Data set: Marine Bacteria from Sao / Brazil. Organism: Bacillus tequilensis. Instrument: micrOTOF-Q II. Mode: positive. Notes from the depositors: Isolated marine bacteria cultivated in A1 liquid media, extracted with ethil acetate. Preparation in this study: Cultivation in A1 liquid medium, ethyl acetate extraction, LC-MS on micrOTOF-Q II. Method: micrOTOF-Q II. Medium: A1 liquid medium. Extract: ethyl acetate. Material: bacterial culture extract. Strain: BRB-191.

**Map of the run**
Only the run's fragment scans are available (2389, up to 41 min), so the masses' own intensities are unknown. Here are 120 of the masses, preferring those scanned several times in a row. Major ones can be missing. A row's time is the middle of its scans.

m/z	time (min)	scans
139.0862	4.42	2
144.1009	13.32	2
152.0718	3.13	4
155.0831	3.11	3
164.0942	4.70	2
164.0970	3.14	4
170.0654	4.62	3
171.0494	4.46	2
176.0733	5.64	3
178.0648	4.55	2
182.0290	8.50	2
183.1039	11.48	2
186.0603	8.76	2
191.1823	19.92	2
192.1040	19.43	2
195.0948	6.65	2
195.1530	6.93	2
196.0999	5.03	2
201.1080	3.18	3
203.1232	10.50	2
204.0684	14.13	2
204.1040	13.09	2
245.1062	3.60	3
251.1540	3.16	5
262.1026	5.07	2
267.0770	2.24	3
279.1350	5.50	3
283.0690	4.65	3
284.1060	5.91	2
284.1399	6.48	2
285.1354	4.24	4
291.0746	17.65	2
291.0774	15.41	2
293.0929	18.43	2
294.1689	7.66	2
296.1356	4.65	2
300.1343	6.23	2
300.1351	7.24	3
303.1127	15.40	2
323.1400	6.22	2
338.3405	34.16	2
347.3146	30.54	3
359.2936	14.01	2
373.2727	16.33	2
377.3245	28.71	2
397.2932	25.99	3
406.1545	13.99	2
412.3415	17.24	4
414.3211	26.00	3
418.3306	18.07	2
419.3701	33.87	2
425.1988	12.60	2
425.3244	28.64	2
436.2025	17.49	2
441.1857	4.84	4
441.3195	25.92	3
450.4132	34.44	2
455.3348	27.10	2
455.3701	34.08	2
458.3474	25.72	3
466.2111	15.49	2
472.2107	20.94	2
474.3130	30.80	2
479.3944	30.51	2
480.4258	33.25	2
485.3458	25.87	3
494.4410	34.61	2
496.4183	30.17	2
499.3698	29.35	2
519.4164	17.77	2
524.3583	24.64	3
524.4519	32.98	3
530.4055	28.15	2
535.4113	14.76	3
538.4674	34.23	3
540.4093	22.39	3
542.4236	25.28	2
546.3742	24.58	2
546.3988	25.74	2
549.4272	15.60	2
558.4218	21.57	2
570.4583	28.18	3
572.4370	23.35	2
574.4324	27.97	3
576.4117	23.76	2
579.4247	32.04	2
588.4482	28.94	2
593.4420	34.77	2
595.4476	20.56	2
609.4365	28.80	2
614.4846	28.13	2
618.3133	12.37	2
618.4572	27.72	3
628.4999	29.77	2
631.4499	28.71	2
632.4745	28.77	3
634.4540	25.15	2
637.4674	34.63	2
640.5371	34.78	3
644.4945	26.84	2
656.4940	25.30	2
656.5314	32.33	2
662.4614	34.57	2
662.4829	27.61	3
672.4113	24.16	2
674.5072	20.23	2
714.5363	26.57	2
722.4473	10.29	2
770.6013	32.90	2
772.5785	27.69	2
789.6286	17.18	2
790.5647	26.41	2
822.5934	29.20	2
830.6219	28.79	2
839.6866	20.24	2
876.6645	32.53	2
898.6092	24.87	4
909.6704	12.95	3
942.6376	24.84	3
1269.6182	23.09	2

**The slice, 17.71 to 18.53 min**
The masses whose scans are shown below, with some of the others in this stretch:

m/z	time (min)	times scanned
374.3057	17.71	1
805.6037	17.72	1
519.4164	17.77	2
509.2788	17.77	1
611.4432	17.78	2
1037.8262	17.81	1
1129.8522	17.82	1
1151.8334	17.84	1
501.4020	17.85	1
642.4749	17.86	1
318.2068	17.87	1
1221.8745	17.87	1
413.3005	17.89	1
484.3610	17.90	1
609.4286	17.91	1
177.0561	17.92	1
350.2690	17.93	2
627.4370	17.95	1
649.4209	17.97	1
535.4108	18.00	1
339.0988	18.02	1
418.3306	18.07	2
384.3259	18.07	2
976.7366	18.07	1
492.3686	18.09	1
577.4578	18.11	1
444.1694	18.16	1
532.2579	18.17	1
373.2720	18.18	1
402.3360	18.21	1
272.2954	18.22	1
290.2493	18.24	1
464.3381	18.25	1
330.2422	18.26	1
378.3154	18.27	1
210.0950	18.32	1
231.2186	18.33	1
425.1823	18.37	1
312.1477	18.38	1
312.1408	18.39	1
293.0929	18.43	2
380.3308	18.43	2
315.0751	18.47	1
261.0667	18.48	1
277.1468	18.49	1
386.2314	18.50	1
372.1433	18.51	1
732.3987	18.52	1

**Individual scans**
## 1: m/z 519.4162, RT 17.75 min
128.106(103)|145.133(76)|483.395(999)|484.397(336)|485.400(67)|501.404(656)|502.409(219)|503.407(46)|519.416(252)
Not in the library, but it fragments like Lys-DCA (CC(CCC(=O)NC(CCCCN)C(=O)O)C1CCC2C3CCC4CC(O)CCC4(C)C3CC(O)C12C) offset by -1.9793 = +CH2 -O. That gives C31H54N2O4 ([M+H]+). The formula is firmer than the structure.
Peaks:
  128.106 C7H14NO+
  145.133 C7H17N2O+
  483.395 C31H51N2O2+ (2 H2O lost)
  501.404 C31H53N2O3+ (H2O lost)
  519.416 C31H55N2O4+ (precursor)

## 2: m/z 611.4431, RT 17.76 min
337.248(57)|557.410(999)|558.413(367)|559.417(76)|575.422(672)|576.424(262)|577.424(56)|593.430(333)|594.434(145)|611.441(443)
C37H59N2O5+; most likely C37H58N2O5 as [M+H]+. No structure assigned. Estimated probability 0.92.
Chance of each structure for C37H58N2O5 [M+H]+:
  CC(CCC(=O)NCCCCCNC(=O)Cc1ccccc1)C1CCC2C3C(O)CC4CC(O)CCC4(C)C3CC(O)C12C (in silico) (15%)
  Cc1ccc(C(=O)NCCCCCNC(=O)CCC(C)C2CCC3C4C(O)CC5CC(O)CCC5(C)C4CC(O)C23C)cc1 (in silico) (5%)
  other (80%)
Peaks:
  557.410 C37H53N2O2+ (3 H2O lost)
  575.422 C37H55N2O3+ (2 H2O lost)
  593.430 C37H57N2O4+ (H2O lost)
  611.441 C37H59N2O5+ (precursor)

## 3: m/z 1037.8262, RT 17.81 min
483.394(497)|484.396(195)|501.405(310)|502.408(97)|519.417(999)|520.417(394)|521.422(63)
Elutes with scan 1, and together they fit one molecule, C31H54N2O4, as [M+H]+ there and [2M+H]+ here. The ion is then C62H109N4O8+.

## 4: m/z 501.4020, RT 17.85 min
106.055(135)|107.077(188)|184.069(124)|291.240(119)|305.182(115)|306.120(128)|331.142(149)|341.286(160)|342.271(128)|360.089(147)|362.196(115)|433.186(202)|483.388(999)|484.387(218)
Comes out with scan 1, and the two masses fit one molecule, C31H54N2O4, as [M+H]+ there and [M+H-H2O]+ here. That would make the ion C31H53N2O3+.

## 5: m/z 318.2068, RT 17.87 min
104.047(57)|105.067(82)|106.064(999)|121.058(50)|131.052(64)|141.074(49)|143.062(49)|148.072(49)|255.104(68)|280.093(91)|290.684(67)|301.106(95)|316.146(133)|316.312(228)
Best ion formula, uncertain: C19H28NO3+. Estimated probability 0.53.
Peaks:
  106.064 C7H8N+

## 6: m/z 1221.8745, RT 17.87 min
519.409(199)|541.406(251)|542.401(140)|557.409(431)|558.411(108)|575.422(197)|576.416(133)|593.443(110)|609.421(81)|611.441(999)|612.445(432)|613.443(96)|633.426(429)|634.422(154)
Best ion formula, uncertain: C74H117N4O10+. Another ion of the same compound would help confirm this. Much of the strong signal is not assigned to this ion.

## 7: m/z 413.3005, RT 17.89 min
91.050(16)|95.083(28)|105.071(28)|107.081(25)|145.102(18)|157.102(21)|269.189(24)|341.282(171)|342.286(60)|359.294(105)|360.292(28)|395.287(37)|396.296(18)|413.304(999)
Best ion formula, uncertain: C27H41O3+. Possibly formed in the source. Estimated probability 0.88.
Peaks:
  95.083 C7H11+
  145.102 C11H13+
  157.102 C12H13+
  269.189 C19H25O+
  341.282 C24H37O+ (C3H4O2 lost)
  359.294 C24H39O2+ (C3H2O lost)
  413.304 C27H41O3+ (precursor)

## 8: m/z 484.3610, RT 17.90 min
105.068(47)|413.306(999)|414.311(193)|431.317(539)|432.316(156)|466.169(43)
C27H50NO6+; most likely C27H46O6 as [M+NH4]+. No structure assigned. Estimated probability 0.89.
Chance of each structure for C27H46O6 [M+NH4]+:
  CC(CCC(O)C(C)C(=O)O)C1CCC2C3C(O)CC4CC(O)CCC4(C)C3CC(O)C12C (29%)
  CC(CCCC(C)(O)C(=O)O)C1CCC2C3C(O)CC4CC(O)CCC4(C)C3CC(O)C12C (9%)
  CC(CC(O)CC(C)C1CCC2C3C(O)CC4CC(O)CCC4(C)C3CC(O)C12C)C(=O)O (8%)
  CC(CCCC(C)C1CCC2C3C(O)C(O)C4CC(O)CCC4(C)C3CC(O)C12C)C(=O)O (7%)
  CC(CCCC(CO)C(=O)O)C1CCC2C3C(O)CC4CC(O)CCC4(C)C3CC(O)C12C (5%)
  other (42%)
Peaks:
  105.068 C8H9+
  413.306 C27H41O3+
  431.317 C27H43O4+ (2 H2O + NH3 lost)

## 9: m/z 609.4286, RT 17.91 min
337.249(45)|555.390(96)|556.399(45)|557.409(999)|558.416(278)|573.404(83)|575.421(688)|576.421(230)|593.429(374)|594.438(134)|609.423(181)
C37H57N2O5+; most likely C37H56N2O5 as [M+H]+. No structure assigned.

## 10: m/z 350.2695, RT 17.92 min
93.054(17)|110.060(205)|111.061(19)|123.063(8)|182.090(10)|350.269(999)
Best ion formula, uncertain: C21H36NO3+. Estimated probability 0.83.
Peaks:
  93.054 C3H9O3+
  110.060 C6H8NO+
  350.269 C21H36NO3+ (precursor)

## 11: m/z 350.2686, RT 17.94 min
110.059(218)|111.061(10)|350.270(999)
Best ion formula, uncertain: C21H36NO3+. Estimated probability 0.83.
Peaks:
  110.059 C6H8NO+
  350.270 C21H36NO3+ (precursor)

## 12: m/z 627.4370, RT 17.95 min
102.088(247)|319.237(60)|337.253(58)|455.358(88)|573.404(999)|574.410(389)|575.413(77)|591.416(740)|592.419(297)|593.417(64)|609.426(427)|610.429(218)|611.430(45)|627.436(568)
Best ion formula, uncertain: C37H59N2O6+. Estimated probability 0.64.
Peaks:
  319.237 C19H31N2O2+
  337.253 C24H33O+
  455.358 C29H47N2O2+
  573.404 C37H53N2O3+ (3 H2O lost)
  591.416 C37H55N2O4+ (2 H2O lost)
  609.426 C37H57N2O5+ (H2O lost)
  627.436 C37H59N2O6+ (precursor)

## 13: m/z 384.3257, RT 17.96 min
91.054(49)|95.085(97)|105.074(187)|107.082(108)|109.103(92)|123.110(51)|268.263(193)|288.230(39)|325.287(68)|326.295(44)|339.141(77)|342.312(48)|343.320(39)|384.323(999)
Best ion formula, uncertain: C26H42NO+.

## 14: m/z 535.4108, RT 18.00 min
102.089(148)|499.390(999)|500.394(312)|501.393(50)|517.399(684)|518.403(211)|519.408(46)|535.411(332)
C31H55N2O5+; most likely C31H54N2O5 as [M+H]+. No structure assigned. Estimated probability 0.93.
Chance of each structure for C31H54N2O5 [M+H]+:
  CC(=O)N(O)CCCCCNC(=O)CCC(C)C1CCC2C3C(O)CC4CC(O)CCC4(C)C3CCC12C (in silico) (6%)
  CC(=O)N(O)CCCCCNC(=O)CCC(C)C1CCC2C3CCC4CC(O)CCC4(C)C3CC(O)C12C (in silico) (5%)
  other (89%)
Peaks:
  499.390 C31H51N2O3+ (2 H2O lost)
  517.399 C31H53N2O4+ (H2O lost)
  535.411 C31H55N2O5+ (precursor)

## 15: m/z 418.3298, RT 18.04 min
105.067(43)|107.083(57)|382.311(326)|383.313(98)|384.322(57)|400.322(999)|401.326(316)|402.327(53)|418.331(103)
C26H44NO3+; most likely C26H43NO3 as [M+H]+. No structure assigned. Estimated probability 0.80.
Peaks:
  382.311 C26H40NO+ (2 H2O lost)
  400.322 C26H42NO2+ (H2O lost)
  418.331 C26H44NO3+ (precursor)

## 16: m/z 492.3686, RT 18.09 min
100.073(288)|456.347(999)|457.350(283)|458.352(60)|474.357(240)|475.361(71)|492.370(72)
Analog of Lys-DCA (CC(CCC(=O)NC(CCCCN)C(=O)O)C1CCC2C3CCC4CC(O)CCC4(C)C3CC(O)C12C); mass difference -29.0265, -CH3N. Likely C29H49NO5, observed as [M+H]+. Treat the relationship as a lead only.
Peaks:
  456.347 C29H46NO3+ (2 H2O lost)
  474.357 C29H48NO4+ (H2O lost)
  492.370 C29H50NO5+ (precursor)

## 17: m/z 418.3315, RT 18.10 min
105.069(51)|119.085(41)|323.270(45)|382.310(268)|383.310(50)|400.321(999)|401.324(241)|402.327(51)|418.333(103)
C26H44NO3+; most likely C26H43NO3 as [M+H]+. No structure assigned. Estimated probability 0.81.
Peaks:
  105.069 C8H9+
  119.085 C9H11+
  323.270 C24H35+
  382.310 C26H40NO+ (2 H2O lost)
  400.321 C26H42NO2+ (H2O lost)
  418.333 C26H44NO3+ (precursor)

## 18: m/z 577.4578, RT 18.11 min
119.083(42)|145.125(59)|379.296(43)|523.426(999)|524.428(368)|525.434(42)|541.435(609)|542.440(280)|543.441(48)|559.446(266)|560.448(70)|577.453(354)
C34H61N2O5+; most likely C34H60N2O5 as [M+H]+. No structure assigned. Estimated probability 0.82.
Chance of each structure for C34H60N2O5 [M+H]+:
  CC(=O)NCCCCCNC(=O)C(C)CCCC(C)C1CCC2C3C(O)CC4CC(O)CCC4(C)C3CC(O)C12C (in silico) (21%)
  other (79%)
Peaks:
  379.296 C22H39N2O3+
  523.426 C34H55N2O2+ (3 H2O lost)
  541.435 C34H57N2O3+ (2 H2O lost)
  559.446 C34H59N2O4+ (H2O lost)
  577.453 C34H61N2O5+ (precursor)

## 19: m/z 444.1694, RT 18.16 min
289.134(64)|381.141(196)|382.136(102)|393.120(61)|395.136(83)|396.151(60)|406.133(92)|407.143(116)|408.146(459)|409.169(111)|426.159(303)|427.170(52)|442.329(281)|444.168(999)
Losses from the precursor: H2O to 426.159, 2 H2O to 408.146. Formula: undetermined. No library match.

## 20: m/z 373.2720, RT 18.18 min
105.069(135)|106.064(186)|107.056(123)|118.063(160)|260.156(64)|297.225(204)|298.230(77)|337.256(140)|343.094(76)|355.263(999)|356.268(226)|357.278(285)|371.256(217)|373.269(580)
Best ion formula, uncertain: C24H37O3+.

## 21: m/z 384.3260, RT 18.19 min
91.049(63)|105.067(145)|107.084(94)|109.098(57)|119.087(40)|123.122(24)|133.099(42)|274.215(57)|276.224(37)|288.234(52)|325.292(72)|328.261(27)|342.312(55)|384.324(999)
Composition C26H42NO+; not identified further. Another ion of the same compound would help confirm this.

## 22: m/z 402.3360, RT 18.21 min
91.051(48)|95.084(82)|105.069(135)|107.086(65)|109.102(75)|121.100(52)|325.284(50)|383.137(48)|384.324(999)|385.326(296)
C26H44NO2+; most likely C26H43NO2 as [M+H]+. No structure assigned. Estimated probability 0.75.
Peaks:
  95.084 C7H11+
  105.069 C8H9+
  107.086 C8H11+
  109.102 C8H13+
  121.100 C9H13+
  325.284 C24H37+ (C2H7NO2 lost)
  384.324 C26H42NO+ (H2O lost)

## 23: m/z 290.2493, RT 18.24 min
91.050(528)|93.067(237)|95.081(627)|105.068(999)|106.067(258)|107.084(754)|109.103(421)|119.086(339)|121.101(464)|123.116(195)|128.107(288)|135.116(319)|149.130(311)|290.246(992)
Best ion formula, uncertain: C19H32NO+. Estimated probability 0.84.
Chance of each structure for C19H31NO [M+H]+:
  CC12CCC3C(CCC4CCCCC43C)C1CCC2=NO (9%)
  CC12CCC(O)CC1=CCC1C2CCC2(C)C(N)CCC12 (5%)
  C=C1CC23CCC4C(C)(N)CCCC4(C)C2CCC1(O)C3 (4%)
  other (82%)
Peaks:
  105.068 C8H9+
  107.084 C8H11+
  119.086 C9H11+
  121.101 C9H13+
  123.116 C9H15+
  128.107 C7H14NO+
  135.116 C10H15+
  149.130 C11H17+
  290.246 C19H32NO+ (precursor)

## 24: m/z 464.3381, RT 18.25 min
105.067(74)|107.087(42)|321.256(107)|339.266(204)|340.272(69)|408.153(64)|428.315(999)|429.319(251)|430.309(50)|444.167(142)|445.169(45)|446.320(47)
[M+H]+ of C27H45NO5; probably CC(CCC(=O)NCCC(=O)O)C1CCC2C3CCC4CC(O)CCC4(C)C3CC(O)C12C or a near isomer. Estimated probability 0.72.
Peaks:
  321.256 C24H33+
  339.266 C24H35O+
  428.315 C27H42NO3+ (2 H2O lost)
  446.320 C27H44NO4+ (H2O lost)

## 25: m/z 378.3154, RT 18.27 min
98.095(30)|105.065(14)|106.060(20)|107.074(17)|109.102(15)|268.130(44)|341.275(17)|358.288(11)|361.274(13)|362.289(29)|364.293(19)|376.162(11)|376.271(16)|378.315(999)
Fragments with one fitting formula: 109.102 C8H13+, 98.095 C6H12N+. Formula: undetermined. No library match.

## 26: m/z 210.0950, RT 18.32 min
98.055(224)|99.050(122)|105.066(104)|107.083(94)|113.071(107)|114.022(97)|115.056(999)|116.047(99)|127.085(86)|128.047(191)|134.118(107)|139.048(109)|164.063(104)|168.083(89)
Fragments with one fitting formula: 113.071 C5H9N2O+. Formula: undetermined. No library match.

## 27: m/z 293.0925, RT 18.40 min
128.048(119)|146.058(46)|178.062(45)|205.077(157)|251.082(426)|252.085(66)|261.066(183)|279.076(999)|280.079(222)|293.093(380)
C17H13N2O3+; most likely C17H12N2O3 as [M+H]+. No structure assigned. Estimated probability 0.89.
Chance of each structure for C17H12N2O3 [M+H]+:
  methyl 1-(furan-3-yl)-9H-pyrido[3,4-b]indole-3-carboxylate, COC(=O)c1cc2c([nH]c3ccccc32)c(-c2ccoc2)n1 (43%)
  methyl 1-(furan-2-yl)-9H-pyrido[3,4-b]indole-3-carboxylate, COC(=O)c1cc2c([nH]c3ccccc32)c(-c2ccco2)n1 (18%)
  COC(=O)c1ccnc2cc(-c3cc4ccccc4o3)[nH]c12 (7%)
  other (32%)
Peaks:
  128.048 C9H6N+
  146.058 C9H8NO+
  205.077 C14H9N2+ (C3H4O3 lost)
  251.082 C15H11N2O2+ (C2H2O lost)
  261.066 C16H9N2O2+ (CH4O lost)
  279.076 C16H11N2O3+ (CH2 lost)
  293.093 C17H13N2O3+ (precursor)

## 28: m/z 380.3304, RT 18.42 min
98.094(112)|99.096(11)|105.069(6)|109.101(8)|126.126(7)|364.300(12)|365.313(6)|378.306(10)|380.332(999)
Fragments with one fitting formula: 126.126 C8H16N+, 109.101 C8H13+. Formula: undetermined. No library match.

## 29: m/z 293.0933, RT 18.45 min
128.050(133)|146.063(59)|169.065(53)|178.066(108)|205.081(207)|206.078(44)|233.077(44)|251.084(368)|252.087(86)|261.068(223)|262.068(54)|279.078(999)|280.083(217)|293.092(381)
Losses from the precursor: C2H2O to 251.084. Formula: undetermined. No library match.

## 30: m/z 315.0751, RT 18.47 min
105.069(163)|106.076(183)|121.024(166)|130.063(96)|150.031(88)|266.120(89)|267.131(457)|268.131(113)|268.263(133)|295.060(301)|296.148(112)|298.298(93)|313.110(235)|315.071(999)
Elutes with scan 27, and together they fit one molecule, C17H12N2O3, as [M+H]+ there and [M+Na]+ here. The ion is then C17H12N2NaO3+.

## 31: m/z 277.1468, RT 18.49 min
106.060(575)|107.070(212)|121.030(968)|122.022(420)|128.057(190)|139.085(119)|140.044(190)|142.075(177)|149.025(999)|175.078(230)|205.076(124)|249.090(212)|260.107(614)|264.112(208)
Formula candidates: C13H25O4S+ 0.14. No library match.

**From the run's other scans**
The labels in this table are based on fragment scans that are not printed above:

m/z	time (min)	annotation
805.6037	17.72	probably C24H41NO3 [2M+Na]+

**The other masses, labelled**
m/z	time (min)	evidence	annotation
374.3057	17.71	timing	probably [M+H-H2O]+ of the molecule that gives 805.6037 (C24H41NO3)
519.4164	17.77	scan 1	probably C31H54N2O4 [M+H]+
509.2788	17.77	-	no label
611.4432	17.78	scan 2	probably C37H58N2O5 [M+H]+
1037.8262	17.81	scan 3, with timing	probably [2M+H]+ of the molecule that gives 519.4164 (C31H54N2O4)
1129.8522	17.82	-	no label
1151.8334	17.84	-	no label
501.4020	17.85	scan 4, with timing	probably [M+H-H2O]+ of the molecule that gives 519.4164 (C31H54N2O4)
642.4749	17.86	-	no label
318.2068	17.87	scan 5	tentatively C19H28NO3+
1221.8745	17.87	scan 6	tentatively C74H117N4O10+ (the spectrum may be mixed)
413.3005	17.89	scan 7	tentatively C27H41O3+
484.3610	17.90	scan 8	probably C27H46O6 [M+NH4]+
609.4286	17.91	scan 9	probably C37H56N2O5 [M+H]+
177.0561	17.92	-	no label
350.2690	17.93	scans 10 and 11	tentatively C21H36NO3+
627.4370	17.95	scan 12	tentatively C37H59N2O6+
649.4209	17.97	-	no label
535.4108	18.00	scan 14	probably C31H54N2O5 [M+H]+
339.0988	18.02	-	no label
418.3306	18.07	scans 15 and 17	probably C26H43NO3 [M+H]+
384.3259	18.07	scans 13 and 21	tentatively C26H42NO+
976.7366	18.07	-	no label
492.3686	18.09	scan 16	probably C29H49NO5 [M+H]+
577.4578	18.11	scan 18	probably C34H60N2O5 [M+H]+
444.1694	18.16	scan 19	no label
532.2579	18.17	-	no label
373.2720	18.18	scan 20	tentatively C24H37O3+
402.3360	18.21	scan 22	probably C26H43NO2 [M+H]+
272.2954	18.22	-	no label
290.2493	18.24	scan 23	tentatively C19H32NO+
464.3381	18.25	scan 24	likely CC(CCC(=O)NCCC(=O)O)C1CCC2C3CCC4CC(O)CCC4(C)C3CC(O)C12C or an isomer, C27H45NO5 [M+H]+
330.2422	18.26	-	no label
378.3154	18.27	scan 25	no label
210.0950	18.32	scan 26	no label
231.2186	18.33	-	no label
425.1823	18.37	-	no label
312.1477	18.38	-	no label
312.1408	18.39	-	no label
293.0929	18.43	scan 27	probably C17H12N2O3 [M+H]+
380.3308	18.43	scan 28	no label
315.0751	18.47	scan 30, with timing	probably [M+Na]+ of the molecule that gives 293.0929 (C17H12N2O3)
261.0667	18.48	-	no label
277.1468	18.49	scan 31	no label
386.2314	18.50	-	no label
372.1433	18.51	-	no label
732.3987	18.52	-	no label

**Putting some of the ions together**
- At 17.72 min, 2 masses probably come from one molecule, C24H41NO3: 805.6037 [2M+Na]+ and 374.3057 [M+H-H2O]+.
- At 17.77 min, 3 masses probably come from one molecule, C31H54N2O4: 519.4164 [M+H]+, 501.4020 [M+H-H2O]+ and 1037.8262 [2M+H]+.
- At 18.43 min, 2 masses probably come from one molecule, C17H12N2O3: 293.0929 [M+H]+ and 315.0751 [M+Na]+.